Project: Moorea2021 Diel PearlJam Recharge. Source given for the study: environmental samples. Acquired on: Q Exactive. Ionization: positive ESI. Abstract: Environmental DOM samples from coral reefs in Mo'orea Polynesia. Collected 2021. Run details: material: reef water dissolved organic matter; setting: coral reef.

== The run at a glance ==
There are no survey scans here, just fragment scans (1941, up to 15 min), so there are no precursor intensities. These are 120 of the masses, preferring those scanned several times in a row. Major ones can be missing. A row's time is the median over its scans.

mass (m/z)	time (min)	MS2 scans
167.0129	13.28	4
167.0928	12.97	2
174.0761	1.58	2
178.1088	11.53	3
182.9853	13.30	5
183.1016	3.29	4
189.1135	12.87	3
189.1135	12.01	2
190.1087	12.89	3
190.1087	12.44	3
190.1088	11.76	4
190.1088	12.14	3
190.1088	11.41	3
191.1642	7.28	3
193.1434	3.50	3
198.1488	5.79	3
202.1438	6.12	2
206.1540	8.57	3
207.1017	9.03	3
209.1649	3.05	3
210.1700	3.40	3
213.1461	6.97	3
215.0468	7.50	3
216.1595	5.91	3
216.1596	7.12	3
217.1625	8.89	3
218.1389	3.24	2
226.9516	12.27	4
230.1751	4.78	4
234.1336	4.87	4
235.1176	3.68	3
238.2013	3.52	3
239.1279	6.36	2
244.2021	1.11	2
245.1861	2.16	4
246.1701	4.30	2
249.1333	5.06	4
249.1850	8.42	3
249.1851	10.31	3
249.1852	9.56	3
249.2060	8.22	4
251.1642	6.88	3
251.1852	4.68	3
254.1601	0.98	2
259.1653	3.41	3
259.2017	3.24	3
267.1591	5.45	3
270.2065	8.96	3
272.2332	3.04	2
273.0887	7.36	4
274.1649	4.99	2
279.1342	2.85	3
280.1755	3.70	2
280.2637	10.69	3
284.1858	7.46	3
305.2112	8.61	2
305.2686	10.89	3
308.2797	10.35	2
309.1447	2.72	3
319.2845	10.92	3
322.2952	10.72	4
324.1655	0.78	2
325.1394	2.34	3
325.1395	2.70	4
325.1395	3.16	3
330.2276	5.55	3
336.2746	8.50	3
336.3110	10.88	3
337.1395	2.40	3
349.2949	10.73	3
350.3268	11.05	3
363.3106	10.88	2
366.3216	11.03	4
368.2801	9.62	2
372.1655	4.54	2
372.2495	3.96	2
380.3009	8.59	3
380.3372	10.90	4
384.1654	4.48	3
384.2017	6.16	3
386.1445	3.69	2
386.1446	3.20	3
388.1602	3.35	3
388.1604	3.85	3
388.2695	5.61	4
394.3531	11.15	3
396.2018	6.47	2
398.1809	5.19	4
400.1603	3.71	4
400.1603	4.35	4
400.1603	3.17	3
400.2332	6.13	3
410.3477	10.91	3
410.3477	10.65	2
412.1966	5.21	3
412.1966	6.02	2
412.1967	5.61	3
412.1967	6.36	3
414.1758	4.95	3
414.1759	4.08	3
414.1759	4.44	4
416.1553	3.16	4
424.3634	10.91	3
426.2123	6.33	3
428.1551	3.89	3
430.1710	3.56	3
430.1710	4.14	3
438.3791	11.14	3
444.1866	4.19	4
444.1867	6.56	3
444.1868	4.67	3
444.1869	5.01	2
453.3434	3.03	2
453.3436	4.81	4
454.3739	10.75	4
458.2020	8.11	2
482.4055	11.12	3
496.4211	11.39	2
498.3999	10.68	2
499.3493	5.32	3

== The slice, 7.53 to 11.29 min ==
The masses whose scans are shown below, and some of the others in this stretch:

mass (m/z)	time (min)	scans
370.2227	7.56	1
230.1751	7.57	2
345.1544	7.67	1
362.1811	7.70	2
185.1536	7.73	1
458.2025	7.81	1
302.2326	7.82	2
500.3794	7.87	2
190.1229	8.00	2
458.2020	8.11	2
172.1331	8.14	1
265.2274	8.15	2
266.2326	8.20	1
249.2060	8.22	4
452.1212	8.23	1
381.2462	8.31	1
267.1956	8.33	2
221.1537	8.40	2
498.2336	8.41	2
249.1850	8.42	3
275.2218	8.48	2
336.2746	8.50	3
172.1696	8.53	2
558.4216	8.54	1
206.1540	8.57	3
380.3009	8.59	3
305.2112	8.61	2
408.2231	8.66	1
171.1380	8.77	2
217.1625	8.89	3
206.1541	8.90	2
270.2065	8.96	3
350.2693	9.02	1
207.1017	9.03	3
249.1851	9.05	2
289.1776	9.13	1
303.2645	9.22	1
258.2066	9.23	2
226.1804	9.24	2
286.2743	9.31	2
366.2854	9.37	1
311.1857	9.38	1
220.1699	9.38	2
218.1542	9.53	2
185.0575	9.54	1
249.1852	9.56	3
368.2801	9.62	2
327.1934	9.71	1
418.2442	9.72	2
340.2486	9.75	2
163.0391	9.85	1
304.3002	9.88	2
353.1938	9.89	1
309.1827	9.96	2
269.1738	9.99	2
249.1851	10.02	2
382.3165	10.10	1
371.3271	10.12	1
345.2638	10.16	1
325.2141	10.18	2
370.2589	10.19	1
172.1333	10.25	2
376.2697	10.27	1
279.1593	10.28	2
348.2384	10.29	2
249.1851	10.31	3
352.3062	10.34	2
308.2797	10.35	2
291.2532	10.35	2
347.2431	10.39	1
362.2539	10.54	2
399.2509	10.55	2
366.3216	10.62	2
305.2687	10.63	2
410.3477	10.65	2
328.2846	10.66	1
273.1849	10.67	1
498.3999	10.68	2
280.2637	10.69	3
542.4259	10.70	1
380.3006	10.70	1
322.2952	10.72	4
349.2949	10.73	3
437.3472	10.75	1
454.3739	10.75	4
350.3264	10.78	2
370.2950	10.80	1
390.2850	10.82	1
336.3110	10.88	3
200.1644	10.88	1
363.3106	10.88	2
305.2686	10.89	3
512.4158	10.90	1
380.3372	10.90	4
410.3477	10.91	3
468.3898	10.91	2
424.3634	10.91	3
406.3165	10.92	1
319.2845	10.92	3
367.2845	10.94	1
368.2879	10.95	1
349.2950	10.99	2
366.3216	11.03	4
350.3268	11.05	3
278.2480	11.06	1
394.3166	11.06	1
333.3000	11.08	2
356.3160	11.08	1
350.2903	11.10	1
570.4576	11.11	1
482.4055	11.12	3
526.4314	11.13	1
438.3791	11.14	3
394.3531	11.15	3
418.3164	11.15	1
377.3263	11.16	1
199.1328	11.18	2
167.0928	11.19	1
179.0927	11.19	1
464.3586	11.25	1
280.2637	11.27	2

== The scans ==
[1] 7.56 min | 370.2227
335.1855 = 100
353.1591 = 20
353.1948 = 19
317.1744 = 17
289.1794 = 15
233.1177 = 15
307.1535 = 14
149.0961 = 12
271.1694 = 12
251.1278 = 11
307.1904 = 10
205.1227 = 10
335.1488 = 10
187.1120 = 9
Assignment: Likely formula C19H28O6 ([M+NH4]+, ion C19H32NO6+).
Fragment ions:
m/z 149.0961 C10H13O+
m/z 187.1120 C13H15O+
m/z 205.1227 C13H17O2+
m/z 251.1278 C14H19O4+
m/z 271.1694 C18H23O2+
m/z 289.1794 C18H25O3+
m/z 307.1535 C17H23O5+
m/z 307.1904 C18H27O4+ (loss of CH5NO2)
m/z 317.1744 C19H25O4+ (loss of 2 H2O + NH3)
m/z 335.1855 C19H27O5+ (loss of H2O + NH3)

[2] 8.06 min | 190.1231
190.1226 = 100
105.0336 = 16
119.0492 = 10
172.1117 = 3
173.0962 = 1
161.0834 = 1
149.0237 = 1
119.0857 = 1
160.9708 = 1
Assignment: Ion formula C12H16NO+; adduct and structure open.
Fragment ions:
m/z 105.0336 C7H5O+ (loss of C5H11N)
m/z 119.0492 C8H7O+ (loss of C4H9N)
m/z 119.0857 C9H11+ (loss of C3H5NO)
m/z 172.1117 C12H14N+ (loss of H2O)
m/z 173.0962 C12H13O+ (loss of NH3)
m/z 190.1226 C12H16NO+ precursor

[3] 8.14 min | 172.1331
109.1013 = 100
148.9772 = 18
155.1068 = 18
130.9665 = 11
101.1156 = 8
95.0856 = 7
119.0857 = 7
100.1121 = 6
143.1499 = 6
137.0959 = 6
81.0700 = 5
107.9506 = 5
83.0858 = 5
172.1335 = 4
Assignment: Likely formula C9H14O2 ([M+NH4]+, ion C9H18NO2+).
Fragment ions:
m/z 81.0700 C6H9+ (loss of C3H9NO2)
m/z 83.0858 C6H11+ (loss of C3H7NO2)
m/z 95.0856 C7H11+ (loss of C2H7NO2)
m/z 109.1013 C8H13+ (loss of CH5NO2)
m/z 119.0857 C9H11+ (loss of 2 H2O + NH3)
m/z 137.0959 C9H13O+ (loss of H2O + NH3)
m/z 155.1068 C9H15O2+ (loss of NH3)
m/z 172.1335 C9H18NO2+ precursor

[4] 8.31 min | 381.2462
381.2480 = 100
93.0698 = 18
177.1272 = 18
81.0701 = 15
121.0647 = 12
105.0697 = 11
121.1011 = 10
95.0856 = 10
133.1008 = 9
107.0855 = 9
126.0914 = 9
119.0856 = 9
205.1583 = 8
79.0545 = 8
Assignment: By mass alone: 133.1008 C10H13+, 126.0914 C7H12NO+, 121.1011 C9H13+, 121.0647 C8H9O+, 119.0856 C9H11+, 107.0855 C8H11+, 105.0697 C8H9+, 95.0856 C7H11+, 93.0698 C7H9+, 81.0701 C6H9+, 79.0545 C6H7+. No formula scored well. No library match.

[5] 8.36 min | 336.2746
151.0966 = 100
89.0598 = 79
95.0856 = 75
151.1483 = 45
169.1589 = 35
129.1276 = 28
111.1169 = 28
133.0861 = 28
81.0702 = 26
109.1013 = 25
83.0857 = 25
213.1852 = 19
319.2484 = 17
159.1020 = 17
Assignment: Ion formula C17H38NO5+; adduct and structure open.
Fragment ions:
m/z 81.0702 C6H9+
m/z 83.0857 C6H11+
m/z 95.0856 C7H11+
m/z 109.1013 C8H13+
m/z 111.1169 C8H15+
m/z 129.1276 C8H17O+
m/z 151.0966 C6H15O4+
m/z 151.1483 C11H19+
m/z 159.1020 C8H15O3+
m/z 169.1589 C11H21O+
m/z 319.2484 C17H35O5+ (loss of NH3)

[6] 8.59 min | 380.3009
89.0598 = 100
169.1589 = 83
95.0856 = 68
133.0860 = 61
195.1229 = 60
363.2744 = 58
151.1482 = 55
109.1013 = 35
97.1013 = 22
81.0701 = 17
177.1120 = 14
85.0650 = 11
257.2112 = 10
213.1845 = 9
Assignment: Likely formula C19H38O6 ([M+NH4]+, ion C19H42NO6+).
Fragment ions:
m/z 81.0701 C6H9+
m/z 85.0650 C5H9O+
m/z 89.0598 C4H9O2+
m/z 95.0856 C7H11+
m/z 97.1013 C7H13+
m/z 109.1013 C8H13+
m/z 133.0860 C6H13O3+
m/z 151.1482 C11H19+
m/z 169.1589 C11H21O+
m/z 177.1120 C8H17O4+
m/z 195.1229 C8H19O5+
m/z 363.2744 C19H39O6+ (loss of NH3)

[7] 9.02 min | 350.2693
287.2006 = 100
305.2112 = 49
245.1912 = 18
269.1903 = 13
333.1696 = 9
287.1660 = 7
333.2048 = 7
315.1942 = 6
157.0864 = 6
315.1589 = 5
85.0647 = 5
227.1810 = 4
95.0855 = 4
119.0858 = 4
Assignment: Ion formula C21H36NO3+; adduct and structure open.
Fragment ions:
m/z 85.0647 C5H9O+
m/z 95.0855 C7H11+
m/z 119.0858 C9H11+
m/z 157.0864 C8H13O3+
m/z 245.1912 C17H25O+
m/z 269.1903 C19H25O+
m/z 287.2006 C19H27O2+
m/z 305.2112 C19H29O3+ (loss of C2H7N)

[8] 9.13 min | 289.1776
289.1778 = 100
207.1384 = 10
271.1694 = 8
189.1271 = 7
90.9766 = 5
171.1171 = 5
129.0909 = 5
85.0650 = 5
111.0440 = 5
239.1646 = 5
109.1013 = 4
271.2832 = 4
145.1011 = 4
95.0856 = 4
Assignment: Likely formula C16H26O3 ([M+Na]+, ion C16H26NaO3+). Another ion of the same compound would help confirm this.
Fragment ions:
m/z 85.0650 C5H9O+
m/z 95.0856 C7H11+
m/z 109.1013 C8H13+
m/z 111.0440 C6H7O2+
m/z 129.0909 C7H13O2+
m/z 145.1011 C11H13+
m/z 171.1171 C13H15+
m/z 189.1271 C13H17O+
m/z 207.1384 C13H19O2+ (loss of C3H7NaO)
m/z 239.1646 C14H23O3+ (loss of C2H3Na)
m/z 289.1778 C16H26NaO3+ precursor

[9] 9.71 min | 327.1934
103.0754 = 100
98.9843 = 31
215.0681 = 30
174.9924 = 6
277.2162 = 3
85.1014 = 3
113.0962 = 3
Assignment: Ion formula C19H28NaO3+; adduct and structure open. Another ion of the same compound would help confirm this.
Fragment ions:
m/z 103.0754 C5H11O2+
m/z 215.0681 C11H12NaO3+

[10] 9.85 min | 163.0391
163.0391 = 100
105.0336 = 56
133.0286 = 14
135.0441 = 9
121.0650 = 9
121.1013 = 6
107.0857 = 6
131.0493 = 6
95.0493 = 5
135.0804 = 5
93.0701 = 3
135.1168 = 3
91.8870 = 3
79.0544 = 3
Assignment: Ion formula C9H7O3+; adduct and structure open.
Fragment ions:
m/z 79.0544 C6H7+ (loss of C3O3)
m/z 105.0336 C7H5O+ (loss of C2H2O2)
m/z 133.0286 C8H5O2+ (loss of CH2O)
m/z 135.0441 C8H7O2+ (loss of CO)
m/z 163.0391 C9H7O3+ precursor

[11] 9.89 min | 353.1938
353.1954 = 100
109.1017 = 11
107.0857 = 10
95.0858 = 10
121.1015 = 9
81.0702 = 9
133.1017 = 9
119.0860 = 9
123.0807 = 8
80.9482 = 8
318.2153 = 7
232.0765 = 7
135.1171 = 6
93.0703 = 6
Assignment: Likely formula C17H30O6 ([M+Na]+, ion C17H30NaO6+). Likely class: Fatty Acyls. Another ion of the same compound would help confirm this.
Fragment ions:
m/z 81.0702 C6H9+
m/z 93.0703 C7H9+
m/z 95.0858 C7H11+
m/z 107.0857 C8H11+
m/z 109.1017 C8H13+
m/z 119.0860 C9H11+
m/z 121.1015 C9H13+
m/z 123.0807 C8H11O+
m/z 133.1017 C10H13+
m/z 135.1171 C10H15+
m/z 353.1954 C17H30NaO6+ precursor

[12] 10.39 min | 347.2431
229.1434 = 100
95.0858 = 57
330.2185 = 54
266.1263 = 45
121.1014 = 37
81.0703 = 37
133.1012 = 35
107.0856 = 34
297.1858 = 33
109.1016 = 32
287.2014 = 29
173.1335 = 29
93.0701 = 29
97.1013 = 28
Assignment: Ion formula C18H35O6+; adduct and structure open. Another ion of the same compound would help confirm this.
Fragment ions:
m/z 81.0703 C6H9+
m/z 93.0701 C7H9+
m/z 95.0858 C7H11+
m/z 97.1013 C7H13+
m/z 107.0856 C8H11+
m/z 109.1016 C8H13+
m/z 121.1014 C9H13+
m/z 133.1012 C10H13+
m/z 173.1335 C13H17+
m/z 229.1434 C12H21O4+

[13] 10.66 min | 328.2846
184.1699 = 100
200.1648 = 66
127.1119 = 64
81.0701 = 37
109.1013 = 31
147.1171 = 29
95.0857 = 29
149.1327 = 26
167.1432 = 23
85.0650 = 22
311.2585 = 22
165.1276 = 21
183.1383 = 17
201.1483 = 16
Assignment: Ion formula C19H38NO3+; adduct and structure open.
Fragment ions:
m/z 81.0701 C6H9+
m/z 85.0650 C5H9O+
m/z 95.0857 C7H11+
m/z 109.1013 C8H13+
m/z 127.1119 C8H15O+
m/z 147.1171 C11H15+
m/z 149.1327 C11H17+
m/z 165.1276 C11H17O+
m/z 167.1432 C11H19O+
m/z 183.1383 C11H19O2+
m/z 184.1699 C11H22NO+
m/z 200.1648 C11H22NO2+
m/z 201.1483 C11H21O3+
m/z 311.2585 C19H35O3+ (loss of NH3)

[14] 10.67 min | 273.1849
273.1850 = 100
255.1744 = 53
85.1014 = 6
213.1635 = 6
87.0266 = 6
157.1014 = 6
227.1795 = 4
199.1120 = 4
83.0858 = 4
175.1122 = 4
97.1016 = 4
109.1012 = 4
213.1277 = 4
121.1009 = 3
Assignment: Ion formula C18H25O2+; adduct and structure open.
Fragment ions:
m/z 83.0858 C6H11+
m/z 85.1014 C6H13+
m/z 97.1016 C7H13+
m/z 109.1012 C8H13+
m/z 121.1009 C9H13+
m/z 157.1014 C12H13+
m/z 175.1122 C12H15O+ (loss of C6H10O)
m/z 199.1120 C14H15O+ (loss of C4H10O)
m/z 213.1277 C15H17O+ (loss of C3H8O)
m/z 213.1635 C16H21+ (loss of C2H4O2)
m/z 227.1795 C17H23+ (loss of CH2O2)
m/z 255.1744 C18H23O+ (loss of H2O)
m/z 273.1850 C18H25O2+ precursor

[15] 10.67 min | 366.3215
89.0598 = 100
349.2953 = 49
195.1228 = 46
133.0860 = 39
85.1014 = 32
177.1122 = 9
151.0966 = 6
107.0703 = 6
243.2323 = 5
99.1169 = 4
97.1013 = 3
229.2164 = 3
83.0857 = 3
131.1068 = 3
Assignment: Likely formula C19H40O5 ([M+NH4]+, ion C19H44NO5+). Likely class: Organooxygen compounds.
Fragment ions:
m/z 85.1014 C6H13+
m/z 107.0703 C4H11O3+
m/z 151.0966 C6H15O4+
m/z 195.1228 C8H19O5+
m/z 349.2953 C19H41O5+ (loss of NH3)
Candidates for C19H40O5 [M+NH4]+, with the chance of each:
2-[2-[2-(2-undecoxyethoxy)ethoxy]ethoxy]ethanol, CCCCCCCCCCCOCCOCCOCCOCCO (0.49)
something else (0.51)

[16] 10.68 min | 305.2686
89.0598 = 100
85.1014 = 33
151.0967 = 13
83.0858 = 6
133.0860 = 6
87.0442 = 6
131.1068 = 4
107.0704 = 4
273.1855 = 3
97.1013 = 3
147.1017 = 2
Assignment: Likely formula C17H36O4 ([M+H]+, ion C17H37O4+). Likely class: Organooxygen compounds.
Fragment ions:
m/z 83.0858 C6H11+
m/z 85.1014 C6H13+
m/z 87.0442 C4H7O2+
m/z 131.1068 C7H15O2+
m/z 151.0967 C6H15O4+
Candidates for C17H36O4 [M+H]+, with the chance of each:
CCCCCCCCCCOCCOCCOCC(C)O (in silico) (0.17)
CCCCCCCCCCOCCOCCOCCCO (in silico) (0.03)
something else (0.80)

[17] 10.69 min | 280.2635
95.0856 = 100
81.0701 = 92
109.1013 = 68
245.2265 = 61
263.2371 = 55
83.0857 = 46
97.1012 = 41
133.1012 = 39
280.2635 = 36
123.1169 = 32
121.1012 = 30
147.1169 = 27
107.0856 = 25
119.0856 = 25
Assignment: Ion formula C18H34NO+; adduct and structure open. Likely class: Fatty Acyls.
Fragment ions:
m/z 81.0701 C6H9+
m/z 83.0857 C6H11+
m/z 95.0856 C7H11+
m/z 97.1012 C7H13+
m/z 107.0856 C8H11+
m/z 109.1013 C8H13+
m/z 119.0856 C9H11+
m/z 121.1012 C9H13+
m/z 123.1169 C9H15+
m/z 133.1012 C10H13+
m/z 147.1169 C11H15+
m/z 245.2265 C18H29+ (loss of H2O + NH3)
m/z 263.2371 C18H31O+ (loss of NH3)
m/z 280.2635 C18H34NO+ precursor

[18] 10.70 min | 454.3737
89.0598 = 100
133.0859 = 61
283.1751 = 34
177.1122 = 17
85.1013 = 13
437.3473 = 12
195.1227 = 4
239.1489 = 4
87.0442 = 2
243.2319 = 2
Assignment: [M+NH4]+ of C23H48O7; a weak lead is CCCCCCCCCCCOCCOCCOCCOCCOCCOCCO or something close to it. Likely class: Organooxygen compounds.
Fragment ions:
m/z 85.1013 C6H13+
m/z 89.0598 C4H9O2+
m/z 133.0859 C6H13O3+
m/z 177.1122 C8H17O4+
m/z 283.1751 C12H27O7+
m/z 437.3473 C23H49O7+ (loss of NH3)

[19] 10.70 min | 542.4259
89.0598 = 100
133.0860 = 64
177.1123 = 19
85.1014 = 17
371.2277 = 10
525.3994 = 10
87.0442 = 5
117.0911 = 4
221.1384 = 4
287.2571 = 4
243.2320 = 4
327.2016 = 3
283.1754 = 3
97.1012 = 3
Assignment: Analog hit: Polidocanol | CCCCCCCCCCCCOCCOCCOCCOCCOCCOCCOCCOCCOCCO | [M+NH4]+ | delta -58.0419 | -C3H6O. 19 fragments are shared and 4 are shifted. So [M+NH4]+ of C27H56O9. The scaffold is a hypothesis.
Fragment ions:
m/z 85.1014 C6H13+
m/z 87.0442 C4H7O2+
m/z 89.0598 C4H9O2+
m/z 97.1012 C7H13+
m/z 117.0911 C6H13O2+
m/z 133.0860 C6H13O3+
m/z 177.1123 C8H17O4+
m/z 221.1384 C10H21O5+
m/z 243.2320 C15H31O2+
m/z 283.1754 C12H27O7+
m/z 327.2016 C14H31O8+
m/z 371.2277 C16H35O9+
m/z 525.3994 C27H57O9+ (loss of NH3)

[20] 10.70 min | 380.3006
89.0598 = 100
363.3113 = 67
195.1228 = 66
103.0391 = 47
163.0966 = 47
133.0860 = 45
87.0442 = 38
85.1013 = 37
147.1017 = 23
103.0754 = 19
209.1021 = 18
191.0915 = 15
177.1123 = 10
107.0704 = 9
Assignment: Likely formula C19H38O6 ([M+NH4]+, ion C19H42NO6+). Likely class: Carboxylic acids and derivatives.
Fragment ions:
m/z 85.1013 C6H13+
m/z 87.0442 C4H7O2+
m/z 89.0598 C4H9O2+
m/z 103.0391 C4H7O3+
m/z 103.0754 C5H11O2+
m/z 107.0704 C4H11O3+
m/z 133.0860 C6H13O3+
m/z 147.1017 C7H15O3+
m/z 163.0966 C7H15O4+
m/z 177.1123 C8H17O4+
m/z 191.0915 C8H15O5+
m/z 195.1228 C8H19O5+
m/z 209.1021 C8H17O6+
Candidates for C19H38O6 [M+NH4]+, with the chance of each:
2-[2-[2-(2-undecoxyethoxy)ethoxy]ethoxy]acetic acid, CCCCCCCCCCCOCCOCCOCCOCC(=O)O (0.11)
something else (0.89)

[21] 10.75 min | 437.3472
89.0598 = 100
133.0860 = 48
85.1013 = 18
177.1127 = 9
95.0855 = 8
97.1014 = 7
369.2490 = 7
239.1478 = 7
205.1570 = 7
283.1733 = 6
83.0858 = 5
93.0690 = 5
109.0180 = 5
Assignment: Comes out with scan 18, and the two masses fit one molecule, C23H48O7, as [M+NH4]+ there and [M+H]+ here. The ion is then C23H49O7+.
Fragment ions:
m/z 83.0858 C6H11+
m/z 85.1013 C6H13+
m/z 89.0598 C4H9O2+
m/z 93.0690 C7H9+
m/z 95.0855 C7H11+
m/z 97.1014 C7H13+
m/z 133.0860 C6H13O3+
m/z 177.1127 C8H17O4+
Candidates for C23H48O7 [M+H]+, with the chance of each:
CCCCCCCCCCCOCCOCCOCCOCCOCCOCCO (0.43)
something else (0.57)

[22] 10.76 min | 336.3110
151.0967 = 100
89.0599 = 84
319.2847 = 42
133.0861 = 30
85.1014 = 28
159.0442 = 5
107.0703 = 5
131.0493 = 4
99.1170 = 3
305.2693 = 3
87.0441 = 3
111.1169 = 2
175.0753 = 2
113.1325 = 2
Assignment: Likely Triethylene Glycol Monododecyl Ether, CCCCCCCCCCCCOCCOCCOCCO or a close isomer (C18H38O4, [M+NH4]+). Likely class: Organooxygen compounds.
Fragment ions:
m/z 85.1014 C6H13+
m/z 107.0703 C4H11O3+
m/z 151.0967 C6H15O4+
m/z 319.2847 C18H39O4+ (loss of NH3)

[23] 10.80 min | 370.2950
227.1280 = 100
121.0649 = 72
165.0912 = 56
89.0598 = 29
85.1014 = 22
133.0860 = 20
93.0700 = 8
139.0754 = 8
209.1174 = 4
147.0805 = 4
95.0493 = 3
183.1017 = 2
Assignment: Likely formula C21H36O4 ([M+NH4]+, ion C21H40NO4+). Likely class: Phenol ethers.
Fragment ions:
m/z 85.1014 C6H13+
m/z 93.0700 C7H9+
m/z 121.0649 C8H9O+
m/z 139.0754 C8H11O2+
m/z 165.0912 C10H13O2+
m/z 227.1280 C12H19O4+
Candidates for C21H36O4 [M+NH4]+, with the chance of each:
CCCCCCC(C)(C)c1ccc(OCCOCCOCCO)cc1 (0.29)
something else (0.71)

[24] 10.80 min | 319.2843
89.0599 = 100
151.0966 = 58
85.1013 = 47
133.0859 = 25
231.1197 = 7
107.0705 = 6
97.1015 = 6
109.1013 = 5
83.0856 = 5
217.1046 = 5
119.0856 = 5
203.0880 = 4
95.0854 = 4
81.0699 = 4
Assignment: Elutes with scan 22, and the two masses fit one molecule, C18H38O4, as [M+NH4]+ there and [M+H]+ here. Formula C18H38O4, ion [M+H]+. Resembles Triethylene Glycol Monododecyl Ether (CCCCCCCCCCCCOCCOCCOCCO) but not peak for peak; possibly an isomer. Chain isomers are possible.
Fragment ions:
m/z 85.1013 C6H13+
m/z 97.1015 C7H13+
m/z 107.0705 C4H11O3+
m/z 151.0966 C6H15O4+

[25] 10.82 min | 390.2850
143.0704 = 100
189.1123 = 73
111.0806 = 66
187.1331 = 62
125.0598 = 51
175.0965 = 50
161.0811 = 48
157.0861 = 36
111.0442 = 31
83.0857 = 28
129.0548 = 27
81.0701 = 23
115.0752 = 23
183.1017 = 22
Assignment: Ion formula C20H40NO6+; adduct and structure open.
Fragment ions:
m/z 81.0701 C6H9+
m/z 83.0857 C6H11+
m/z 111.0442 C6H7O2+
m/z 111.0806 C7H11O+
m/z 115.0752 C6H11O2+
m/z 125.0598 C7H9O2+
m/z 129.0548 C6H9O3+
m/z 143.0704 C7H11O3+
m/z 157.0861 C8H13O3+
m/z 161.0811 C7H13O4+
m/z 175.0965 C8H15O4+
m/z 183.1017 C10H15O3+
m/z 187.1331 C10H19O3+
m/z 189.1123 C9H17O4+

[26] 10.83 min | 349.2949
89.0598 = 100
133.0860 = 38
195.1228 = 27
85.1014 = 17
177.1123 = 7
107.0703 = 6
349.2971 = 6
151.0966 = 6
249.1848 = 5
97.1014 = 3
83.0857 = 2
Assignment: Ion formula C19H41O5+; adduct and structure open. Likely class: Organooxygen compounds.
Fragment ions:
m/z 85.1014 C6H13+
m/z 107.0703 C4H11O3+
m/z 151.0966 C6H15O4+
m/z 195.1228 C8H19O5+
m/z 349.2971 C19H41O5+ precursor

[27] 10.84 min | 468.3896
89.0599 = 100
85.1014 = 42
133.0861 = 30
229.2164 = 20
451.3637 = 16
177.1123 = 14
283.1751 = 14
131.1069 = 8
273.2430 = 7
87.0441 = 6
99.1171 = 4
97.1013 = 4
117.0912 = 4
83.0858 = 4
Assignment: Likely formula C24H50O7 ([M+NH4]+, ion C24H54NO7+). Likely class: Organooxygen compounds.
Fragment ions:
m/z 85.1014 C6H13+
m/z 87.0441 C4H7O2+
m/z 99.1171 C7H15+
m/z 131.1069 C7H15O2+
m/z 229.2164 C14H29O2+
m/z 283.1751 C12H27O7+
m/z 451.3637 C24H51O7+ (loss of NH3)

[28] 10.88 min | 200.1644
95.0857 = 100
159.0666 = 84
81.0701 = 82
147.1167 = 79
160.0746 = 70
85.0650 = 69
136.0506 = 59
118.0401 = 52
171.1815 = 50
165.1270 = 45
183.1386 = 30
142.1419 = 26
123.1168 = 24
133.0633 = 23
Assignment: Best ion formula, uncertain: C11H22NO2+. May be an in-source fragment.
Fragment ions:
m/z 81.0701 C6H9+
m/z 85.0650 C5H9O+
m/z 95.0857 C7H11+
m/z 123.1168 C9H15+ (loss of C2H7NO2)
m/z 147.1167 C11H15+ (loss of 2 H2O + NH3)
m/z 165.1270 C11H17O+ (loss of H2O + NH3)
m/z 183.1386 C11H19O2+ (loss of NH3)

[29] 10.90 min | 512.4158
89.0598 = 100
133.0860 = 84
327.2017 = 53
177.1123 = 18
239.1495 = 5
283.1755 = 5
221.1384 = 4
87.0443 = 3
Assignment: Likely formula C26H54O8 ([M+NH4]+, ion C26H58NO8+). Likely class: Organooxygen compounds.
Fragment ions:
m/z 89.0598 C4H9O2+
m/z 133.0860 C6H13O3+
m/z 177.1123 C8H17O4+
m/z 239.1495 C10H23O6+
m/z 283.1755 C12H27O7+
m/z 327.2017 C14H31O8+

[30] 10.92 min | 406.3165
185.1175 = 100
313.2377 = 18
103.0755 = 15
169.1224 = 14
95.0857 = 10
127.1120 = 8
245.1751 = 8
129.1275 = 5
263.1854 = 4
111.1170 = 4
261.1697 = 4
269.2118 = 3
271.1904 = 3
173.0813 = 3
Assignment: Likely formula C21H40O6 ([M+NH4]+, ion C21H44NO6+). Likely class: Fatty Acyls.
Fragment ions:
m/z 95.0857 C7H11+
m/z 103.0755 C5H11O2+
m/z 127.1120 C8H15O+
m/z 129.1275 C8H17O+
m/z 169.1224 C10H17O2+
m/z 185.1175 C10H17O3+
m/z 245.1751 C13H25O4+
m/z 313.2377 C18H33O4+

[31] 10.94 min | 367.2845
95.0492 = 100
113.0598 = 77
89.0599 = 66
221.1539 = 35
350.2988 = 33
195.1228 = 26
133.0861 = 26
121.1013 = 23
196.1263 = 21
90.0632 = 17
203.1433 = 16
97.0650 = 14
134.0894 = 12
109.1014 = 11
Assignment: Ion formula C22H39O4+; adduct and structure open.
Fragment ions:
m/z 95.0492 C6H7O+
m/z 97.0650 C6H9O+
m/z 109.1014 C8H13+
m/z 113.0598 C6H9O2+
m/z 121.1013 C9H13+
m/z 221.1539 C14H21O2+

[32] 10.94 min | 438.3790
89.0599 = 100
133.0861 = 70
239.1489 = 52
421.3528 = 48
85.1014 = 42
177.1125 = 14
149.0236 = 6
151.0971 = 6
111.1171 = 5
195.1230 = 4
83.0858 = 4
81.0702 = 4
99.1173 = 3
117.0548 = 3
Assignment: Likely formula C23H48O6 ([M+NH4]+, ion C23H52NO6+). Likely class: Organooxygen compounds.
Fragment ions:
m/z 83.0858 C6H11+
m/z 85.1014 C6H13+
m/z 111.1171 C8H15+
m/z 151.0971 C6H15O4+
m/z 195.1230 C8H19O5+
m/z 239.1489 C10H23O6+
m/z 421.3528 C23H49O6+ (loss of NH3)

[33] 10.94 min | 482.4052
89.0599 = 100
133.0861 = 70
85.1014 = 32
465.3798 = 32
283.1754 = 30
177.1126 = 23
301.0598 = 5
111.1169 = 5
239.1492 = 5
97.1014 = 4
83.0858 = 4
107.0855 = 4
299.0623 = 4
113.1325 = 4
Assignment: Likely formula C25H52O7 ([M+NH4]+, ion C25H56NO7+). Likely class: Organooxygen compounds.
Fragment ions:
m/z 83.0858 C6H11+
m/z 85.1014 C6H13+
m/z 97.1014 C7H13+
m/z 111.1169 C8H15+
m/z 239.1492 C10H23O6+
m/z 283.1754 C12H27O7+
m/z 465.3798 C25H53O7+ (loss of NH3)

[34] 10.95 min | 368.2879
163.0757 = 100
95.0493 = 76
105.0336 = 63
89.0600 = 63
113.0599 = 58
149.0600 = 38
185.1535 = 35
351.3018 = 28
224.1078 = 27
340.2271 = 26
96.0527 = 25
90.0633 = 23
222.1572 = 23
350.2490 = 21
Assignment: Ion formula C22H39O4+; adduct and structure open. The selected precursor is its M+1 isotope peak.

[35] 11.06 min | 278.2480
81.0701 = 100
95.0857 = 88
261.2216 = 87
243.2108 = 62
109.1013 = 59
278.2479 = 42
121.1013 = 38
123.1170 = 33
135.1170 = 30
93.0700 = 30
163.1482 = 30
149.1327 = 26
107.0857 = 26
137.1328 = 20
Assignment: Ion formula C18H32NO+; adduct and structure open.
Fragment ions:
m/z 81.0701 C6H9+
m/z 93.0700 C7H9+
m/z 95.0857 C7H11+
m/z 107.0857 C8H11+
m/z 109.1013 C8H13+
m/z 121.1013 C9H13+
m/z 123.1170 C9H15+
m/z 135.1170 C10H15+
m/z 137.1328 C10H17+
m/z 149.1327 C11H17+
m/z 163.1482 C12H19+
m/z 243.2108 C18H27+ (loss of H2O + NH3)
m/z 261.2216 C18H29O+ (loss of NH3)
m/z 278.2479 C18H32NO+ precursor

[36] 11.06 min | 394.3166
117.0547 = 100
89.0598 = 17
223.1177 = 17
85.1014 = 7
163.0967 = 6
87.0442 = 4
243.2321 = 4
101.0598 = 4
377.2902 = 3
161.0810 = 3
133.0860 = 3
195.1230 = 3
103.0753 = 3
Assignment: Likely formula C20H40O6 ([M+NH4]+, ion C20H44NO6+). Likely class: Carboxylic acids and derivatives.
Fragment ions:
m/z 85.1014 C6H13+
m/z 87.0442 C4H7O2+
m/z 89.0598 C4H9O2+
m/z 117.0547 C5H9O3+
m/z 163.0967 C7H15O4+
m/z 223.1177 C9H19O6+
Candidates for C20H40O6 [M+NH4]+, with the chance of each:
CCCCCCCCCCCOCCOCCOCCOCC(=O)OC (in silico) (0.12)
something else (0.88)

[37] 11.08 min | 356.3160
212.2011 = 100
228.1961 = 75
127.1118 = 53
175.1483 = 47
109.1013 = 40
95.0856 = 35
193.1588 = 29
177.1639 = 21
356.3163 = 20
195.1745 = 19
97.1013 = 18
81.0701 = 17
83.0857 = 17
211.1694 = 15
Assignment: Ion formula C21H42NO3+; adduct and structure open.
Fragment ions:
m/z 81.0701 C6H9+
m/z 83.0857 C6H11+
m/z 95.0856 C7H11+
m/z 97.1013 C7H13+
m/z 109.1013 C8H13+
m/z 127.1118 C8H15O+
m/z 175.1483 C13H19+
m/z 177.1639 C13H21+
m/z 193.1588 C13H21O+
m/z 195.1745 C13H23O+
m/z 211.1694 C13H23O2+
m/z 212.2011 C13H26NO+
m/z 228.1961 C13H26NO2+
m/z 356.3163 C21H42NO3+ precursor

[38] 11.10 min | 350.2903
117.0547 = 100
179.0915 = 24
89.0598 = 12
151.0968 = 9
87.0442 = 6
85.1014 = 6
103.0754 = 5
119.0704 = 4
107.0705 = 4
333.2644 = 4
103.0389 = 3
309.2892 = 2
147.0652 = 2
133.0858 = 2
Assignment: Likely formula C18H36O5 ([M+NH4]+, ion C18H40NO5+). Likely class: Carboxylic acids and derivatives.
Fragment ions:
m/z 85.1014 C6H13+
m/z 87.0442 C4H7O2+
m/z 103.0754 C5H11O2+
m/z 107.0705 C4H11O3+
m/z 117.0547 C5H9O3+
m/z 119.0704 C5H11O3+
m/z 151.0968 C6H15O4+
m/z 179.0915 C7H15O5+
m/z 333.2644 C18H37O5+ (loss of NH3)
Candidates for C18H36O5 [M+NH4]+, with the chance of each:
CCCCCCCCCCCOCCOCCOCC(=O)OC (in silico) (0.08)
CCCCCCCCCCCOCCOCCOCCOC=O (in silico) (0.04)
something else (0.88)

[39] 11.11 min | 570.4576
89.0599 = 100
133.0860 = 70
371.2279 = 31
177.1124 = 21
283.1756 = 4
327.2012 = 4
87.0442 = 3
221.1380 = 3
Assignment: Likely formula C29H60O9 ([M+NH4]+, ion C29H64NO9+). Likely class: Organooxygen compounds.
Fragment ions:
m/z 89.0599 C4H9O2+
m/z 133.0860 C6H13O3+
m/z 177.1124 C8H17O4+
m/z 371.2279 C16H35O9+
Candidates for C29H60O9 [M+NH4]+, with the chance of each:
CCCCCCCCCCCC(C)OCCOCCOCCOCCOCCOCCOCCOCCO (0.26)
CCCCCCCCCCCCCOCCOCCOCCOCCOCCOCCOCCOCCO (0.14)
CCCCCCCCCCC(CC)OCCOCCOCCOCCOCCOCCOCCOCCO (in silico) (0.04)
CCCCCCC(CCCCCC)OCCOCCOCCOCCOCCOCCOCCOCCO (in silico) (0.03)
something else (0.53)

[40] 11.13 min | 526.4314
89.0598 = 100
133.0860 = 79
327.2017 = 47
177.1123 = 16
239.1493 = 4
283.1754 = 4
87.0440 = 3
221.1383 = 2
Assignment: Likely formula C27H56O8 ([M+NH4]+, ion C27H60NO8+). Likely class: Organooxygen compounds.
Fragment ions:
m/z 239.1493 C10H23O6+
m/z 327.2017 C14H31O8+
Candidates for C27H56O8 [M+NH4]+, with the chance of each:
CCCCCCCCCCCCCOCCOCCOCCOCCOCCOCCOCCO (0.19)
CCCCCCCCCCCC(C)OCCOCCOCCOCCOCCOCCOCCO (in silico) (0.10)
something else (0.71)

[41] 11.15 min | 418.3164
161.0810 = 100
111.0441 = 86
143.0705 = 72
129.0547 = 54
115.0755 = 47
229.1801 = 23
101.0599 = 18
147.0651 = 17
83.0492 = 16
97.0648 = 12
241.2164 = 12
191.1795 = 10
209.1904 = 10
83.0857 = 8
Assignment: Likely formula C22H40O6 ([M+NH4]+, ion C22H44NO6+). Likely class: Fatty Acyls.
Fragment ions:
m/z 83.0492 C5H7O+
m/z 83.0857 C6H11+
m/z 97.0648 C6H9O+
m/z 101.0599 C5H9O2+
m/z 111.0441 C6H7O2+
m/z 115.0755 C6H11O2+
m/z 129.0547 C6H9O3+
m/z 143.0705 C7H11O3+
m/z 147.0651 C6H11O4+
m/z 161.0810 C7H13O4+
m/z 191.1795 C14H23+
m/z 209.1904 C14H25O+
m/z 229.1801 C13H25O3+
m/z 241.2164 C15H29O2+

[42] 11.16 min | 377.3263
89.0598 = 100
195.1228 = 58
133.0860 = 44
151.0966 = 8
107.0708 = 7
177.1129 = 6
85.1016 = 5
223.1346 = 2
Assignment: Likely formula C21H44O5 ([M+H]+, ion C21H45O5+). Likely class: Organooxygen compounds.
Fragment ions:
m/z 85.1016 C6H13+
m/z 107.0708 C4H11O3+
m/z 151.0966 C6H15O4+
m/z 195.1228 C8H19O5+
Candidates for C21H44O5 [M+H]+, with the chance of each:
2-[2-[2-(2-tridecoxyethoxy)ethoxy]ethoxy]ethanol, CCCCCCCCCCCCCOCCOCCOCCOCCO (0.46)
2-[2-[2-[2-(11-methyldodecoxy)ethoxy]ethoxy]ethoxy]ethanol, CC(C)CCCCCCCCCCOCCOCCOCCOCCO (0.03)
something else (0.51)

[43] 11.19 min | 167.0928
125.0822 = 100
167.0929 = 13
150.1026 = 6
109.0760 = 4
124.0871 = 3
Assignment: Likely formula C7H10N4O ([M+H]+, ion C7H11N4O+). Likely class: Organonitrogen compounds.
Fragment ions:
m/z 125.0822 C5H9N4+ (loss of C2H2O)
m/z 167.0929 C7H11N4O+ precursor
Candidates for C7H10N4O [M+H]+, with the chance of each:
CC(=O)Nc1nc(C)nc(C)n1 (in silico) (0.06)
CC(=O)Nc1nnc(C)c(C)n1 (in silico) (0.05)
N-[6-(methylamino)pyrimidin-4-yl]acetamide, CNc1cc(NC(C)=O)ncn1 (0.04)
something else (0.85)

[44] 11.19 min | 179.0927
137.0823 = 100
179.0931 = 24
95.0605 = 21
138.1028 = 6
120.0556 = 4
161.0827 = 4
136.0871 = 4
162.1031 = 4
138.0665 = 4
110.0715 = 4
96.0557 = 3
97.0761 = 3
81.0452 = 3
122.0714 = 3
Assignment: Ion formula C8H11N4O+; adduct and structure open.
Fragment ions:
m/z 95.0605 C5H7N2+ (loss of C3H4N2O)
m/z 120.0556 C6H6N3+ (loss of C2H5NO)
m/z 136.0871 C7H10N3+ (loss of HNCO)
m/z 137.0823 C6H9N4+ (loss of C2H2O)
m/z 161.0827 C8H9N4+ (loss of H2O)
m/z 179.0931 C8H11N4O+ precursor

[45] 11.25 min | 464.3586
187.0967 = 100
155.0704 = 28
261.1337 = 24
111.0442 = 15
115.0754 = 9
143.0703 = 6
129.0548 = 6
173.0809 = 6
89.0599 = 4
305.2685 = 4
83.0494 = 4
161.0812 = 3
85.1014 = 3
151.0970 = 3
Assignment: Likely formula C24H46O7 ([M+NH4]+, ion C24H50NO7+).
Fragment ions:
m/z 111.0442 C6H7O2+
m/z 115.0754 C6H11O2+
m/z 129.0548 C6H9O3+
m/z 143.0703 C7H11O3+
m/z 155.0704 C8H11O3+
m/z 173.0809 C8H13O4+
m/z 187.0967 C9H15O4+
m/z 305.2685 C17H37O4+
Candidates for C24H46O7 [M+NH4]+, with the chance of each:
CCCCCCCCCCCOCCOCCOCCOC(=O)CCCCCC(=O)O (in silico) (0.13)
6-[2-[2-(2-dodecoxyethoxy)ethoxy]ethoxy]-6-oxohexanoic acid, CCCCCCCCCCCCOCCOCCOCCOC(=O)CCCCC(=O)O (0.06)
something else (0.81)

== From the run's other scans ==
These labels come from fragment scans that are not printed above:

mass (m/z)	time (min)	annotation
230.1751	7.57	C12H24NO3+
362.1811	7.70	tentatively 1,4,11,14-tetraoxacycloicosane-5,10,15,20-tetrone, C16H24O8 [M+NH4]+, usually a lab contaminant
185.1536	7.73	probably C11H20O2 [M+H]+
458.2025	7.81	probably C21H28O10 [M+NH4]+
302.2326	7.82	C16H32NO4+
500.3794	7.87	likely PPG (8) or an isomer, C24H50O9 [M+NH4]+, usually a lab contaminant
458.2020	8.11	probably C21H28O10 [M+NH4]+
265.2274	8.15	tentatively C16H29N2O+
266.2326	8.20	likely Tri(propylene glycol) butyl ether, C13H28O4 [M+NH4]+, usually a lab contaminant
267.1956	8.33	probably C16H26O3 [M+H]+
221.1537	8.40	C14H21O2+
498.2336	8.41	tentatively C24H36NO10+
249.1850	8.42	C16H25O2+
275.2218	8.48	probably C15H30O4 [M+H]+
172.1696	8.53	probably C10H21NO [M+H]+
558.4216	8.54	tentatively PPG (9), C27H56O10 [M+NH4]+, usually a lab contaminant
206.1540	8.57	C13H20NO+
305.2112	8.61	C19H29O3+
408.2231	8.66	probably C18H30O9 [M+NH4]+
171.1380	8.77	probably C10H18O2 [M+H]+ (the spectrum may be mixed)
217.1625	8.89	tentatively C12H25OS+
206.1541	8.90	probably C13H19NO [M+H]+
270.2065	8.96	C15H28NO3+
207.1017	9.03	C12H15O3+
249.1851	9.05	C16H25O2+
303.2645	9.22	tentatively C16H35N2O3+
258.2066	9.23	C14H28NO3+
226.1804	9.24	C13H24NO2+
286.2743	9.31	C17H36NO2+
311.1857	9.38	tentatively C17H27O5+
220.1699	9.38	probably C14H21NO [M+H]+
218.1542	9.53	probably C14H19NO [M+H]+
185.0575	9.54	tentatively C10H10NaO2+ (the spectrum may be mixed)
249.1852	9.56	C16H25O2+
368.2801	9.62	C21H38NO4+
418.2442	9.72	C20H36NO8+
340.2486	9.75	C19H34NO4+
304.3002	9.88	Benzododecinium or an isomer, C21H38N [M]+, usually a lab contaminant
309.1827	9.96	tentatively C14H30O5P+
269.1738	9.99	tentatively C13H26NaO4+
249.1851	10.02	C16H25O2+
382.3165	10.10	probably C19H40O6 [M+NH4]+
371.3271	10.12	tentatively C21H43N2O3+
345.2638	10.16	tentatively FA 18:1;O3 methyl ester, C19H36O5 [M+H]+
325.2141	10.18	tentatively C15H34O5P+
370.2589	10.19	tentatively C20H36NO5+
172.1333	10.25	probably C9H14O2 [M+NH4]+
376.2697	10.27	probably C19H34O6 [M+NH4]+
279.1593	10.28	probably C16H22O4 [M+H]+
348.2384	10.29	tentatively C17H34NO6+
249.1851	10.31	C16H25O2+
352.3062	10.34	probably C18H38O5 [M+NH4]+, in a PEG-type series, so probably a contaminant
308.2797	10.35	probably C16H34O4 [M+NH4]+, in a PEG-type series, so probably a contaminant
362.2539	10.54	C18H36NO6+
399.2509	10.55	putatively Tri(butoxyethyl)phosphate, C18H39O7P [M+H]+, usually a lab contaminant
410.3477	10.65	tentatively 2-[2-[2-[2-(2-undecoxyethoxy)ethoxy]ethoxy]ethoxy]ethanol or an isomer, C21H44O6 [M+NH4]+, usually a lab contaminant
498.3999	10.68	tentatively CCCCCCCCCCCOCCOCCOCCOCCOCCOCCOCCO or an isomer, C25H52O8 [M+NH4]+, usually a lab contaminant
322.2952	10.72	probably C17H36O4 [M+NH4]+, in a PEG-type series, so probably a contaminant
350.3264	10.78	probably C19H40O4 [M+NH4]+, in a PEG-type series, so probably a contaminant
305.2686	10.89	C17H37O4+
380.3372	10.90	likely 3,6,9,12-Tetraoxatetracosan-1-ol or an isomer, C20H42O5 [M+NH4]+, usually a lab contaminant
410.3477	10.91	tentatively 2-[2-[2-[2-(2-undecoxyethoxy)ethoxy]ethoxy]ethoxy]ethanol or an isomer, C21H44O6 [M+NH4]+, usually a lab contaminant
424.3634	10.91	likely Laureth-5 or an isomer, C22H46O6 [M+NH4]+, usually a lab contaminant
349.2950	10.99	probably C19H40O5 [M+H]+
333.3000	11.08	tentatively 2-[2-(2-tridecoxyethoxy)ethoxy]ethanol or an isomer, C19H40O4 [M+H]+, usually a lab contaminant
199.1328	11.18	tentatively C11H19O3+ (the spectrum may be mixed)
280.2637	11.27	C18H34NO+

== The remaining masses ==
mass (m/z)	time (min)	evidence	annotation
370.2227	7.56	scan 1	probably C19H28O6 [M+NH4]+
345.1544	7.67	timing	probably [M+H]+ of the molecule that gives 362.1811 (C16H24O8), usually a lab contaminant
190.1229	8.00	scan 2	C12H16NO+
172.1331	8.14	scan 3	probably C9H14O2 [M+NH4]+
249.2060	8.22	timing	probably [M+H]+ of the molecule that gives 266.2326 (likely Tri(propylene glycol) butyl ether), usually a lab contaminant
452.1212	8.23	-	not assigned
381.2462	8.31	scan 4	not assigned
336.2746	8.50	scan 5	C17H38NO5+
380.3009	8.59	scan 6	probably C19H38O6 [M+NH4]+
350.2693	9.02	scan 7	C21H36NO3+
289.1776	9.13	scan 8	probably C16H26O3 [M+Na]+
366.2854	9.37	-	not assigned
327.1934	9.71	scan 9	probably C19H28NaO3+
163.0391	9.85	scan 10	C9H7O3+
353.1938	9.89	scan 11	probably C17H30O6 [M+Na]+
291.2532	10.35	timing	probably [M+H]+ of the molecule that gives 308.2797 (C16H34O4), in a PEG-type series, so probably a contaminant
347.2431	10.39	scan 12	probably C18H35O6+
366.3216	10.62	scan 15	probably C19H40O5 [M+NH4]+, in a PEG-type series, so probably a contaminant
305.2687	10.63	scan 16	probably C17H36O4 [M+H]+
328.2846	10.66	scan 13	C19H38NO3+
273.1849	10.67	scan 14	C18H25O2+
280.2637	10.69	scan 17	C18H34NO+
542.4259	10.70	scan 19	probably C27H56O9 [M+NH4]+, in a PEG-type series, so probably a contaminant
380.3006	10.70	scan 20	probably C19H38O6 [M+NH4]+
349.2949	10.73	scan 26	C19H41O5+
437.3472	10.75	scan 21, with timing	probably [M+H]+ of the molecule that gives 454.3739 (tentatively CCCCCCCCCCCOCCOCCOCCOCCOCCOCCO or an isomer), usually a lab contaminant
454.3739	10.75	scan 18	tentatively CCCCCCCCCCCOCCOCCOCCOCCOCCOCCO or an isomer, C23H48O7 [M+NH4]+, usually a lab contaminant
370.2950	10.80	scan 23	probably C21H36O4 [M+NH4]+, in a PEG-type series, so probably a contaminant
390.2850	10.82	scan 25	C20H40NO6+
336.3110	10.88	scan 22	likely Triethylene Glycol Monododecyl Ether or an isomer, C18H38O4 [M+NH4]+, usually a lab contaminant
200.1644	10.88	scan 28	tentatively C11H22NO2+
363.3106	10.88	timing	probably [M+H]+ of the molecule that gives 380.3372 (likely 3,6,9,12-Tetraoxatetracosan-1-ol or an isomer), usually a lab contaminant
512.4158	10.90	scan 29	probably C26H54O8 [M+NH4]+, in a PEG-type series, so probably a contaminant
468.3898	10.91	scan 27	probably C24H50O7 [M+NH4]+, in a PEG-type series, so probably a contaminant
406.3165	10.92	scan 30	probably C21H40O6 [M+NH4]+
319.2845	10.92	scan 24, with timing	probably [M+H]+ of the molecule that gives 336.3110 (likely Triethylene Glycol Monododecyl Ether or an isomer), usually a lab contaminant
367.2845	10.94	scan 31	C22H39O4+
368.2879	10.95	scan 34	perhaps an isotope peak of C22H39O4+
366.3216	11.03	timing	probably [M+NH4]+ of the molecule that gives 349.2950 (C19H40O5)
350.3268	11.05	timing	probably [M+NH4]+ of the molecule that gives 333.3000 (tentatively 2-[2-(2-tridecoxyethoxy)ethoxy]ethanol or an isomer), usually a lab contaminant
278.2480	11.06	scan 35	C18H32NO+
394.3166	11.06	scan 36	probably C20H40O6 [M+NH4]+
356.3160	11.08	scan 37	C21H42NO3+
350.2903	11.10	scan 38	probably C18H36O5 [M+NH4]+
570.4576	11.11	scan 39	probably C29H60O9 [M+NH4]+, in a PEG-type series, so probably a contaminant
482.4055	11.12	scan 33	probably C25H52O7 [M+NH4]+, in a PEG-type series, so probably a contaminant
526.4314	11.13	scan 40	probably C27H56O8 [M+NH4]+, in a PEG-type series, so probably a contaminant
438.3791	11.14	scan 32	probably C23H48O6 [M+NH4]+, in a PEG-type series, so probably a contaminant
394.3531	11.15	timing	probably [M+NH4]+ of the molecule that gives 377.3263 (C21H44O5)
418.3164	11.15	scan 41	probably C22H40O6 [M+NH4]+
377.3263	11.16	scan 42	probably C21H44O5 [M+H]+
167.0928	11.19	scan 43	probably C7H10N4O [M+H]+
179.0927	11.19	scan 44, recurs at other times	C8H11N4O+ (perhaps background, or a peak's tail)
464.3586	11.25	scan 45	probably C24H46O7 [M+NH4]+

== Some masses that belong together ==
- At 7.70 min, 2 masses probably come from one molecule, tentatively 1,4,11,14-tetraoxacycloicosane-5,10,15,20-tetrone (C16H24O8), usually a lab contaminant: 362.1811 [M+NH4]+ and 345.1544 [M+H]+.
- At 8.20 min, 2 masses probably come from one molecule, likely Tri(propylene glycol) butyl ether (C13H28O4), usually a lab contaminant: 266.2326 [M+NH4]+ and 249.2060 [M+H]+.
- At 10.35 min, 2 masses probably come from one molecule, C16H34O4, in a PEG-type series, so probably a contaminant: 308.2797 [M+NH4]+ and 291.2532 [M+H]+.
- At 10.75 min, 2 masses probably come from one molecule, tentatively CCCCCCCCCCCOCCOCCOCCOCCOCCOCCO or an isomer (C23H48O7), usually a lab contaminant: 454.3739 [M+NH4]+ and 437.3472 [M+H]+.
- At 10.88 min, 2 masses probably come from one molecule, likely Triethylene Glycol Monododecyl Ether or an isomer (C18H38O4), usually a lab contaminant: 336.3110 [M+NH4]+ and 319.2845 [M+H]+.
- At 10.90 min, 2 masses probably come from one molecule, likely 3,6,9,12-Tetraoxatetracosan-1-ol or an isomer (C20H42O5), usually a lab contaminant: 380.3372 [M+NH4]+ and 363.3106 [M+H]+.
- At 10.99 min, 2 masses probably come from one molecule, C19H40O5: 349.2950 [M+H]+ and 366.3216 [M+NH4]+.
- At 11.08 min, 2 masses probably come from one molecule, tentatively 2-[2-(2-tridecoxyethoxy)ethoxy]ethanol or an isomer (C19H40O4), usually a lab contaminant: 333.3000 [M+H]+ and 350.3268 [M+NH4]+.
- At 11.16 min, 2 masses probably come from one molecule, C21H44O5: 377.3263 [M+H]+ and 394.3531 [M+NH4]+.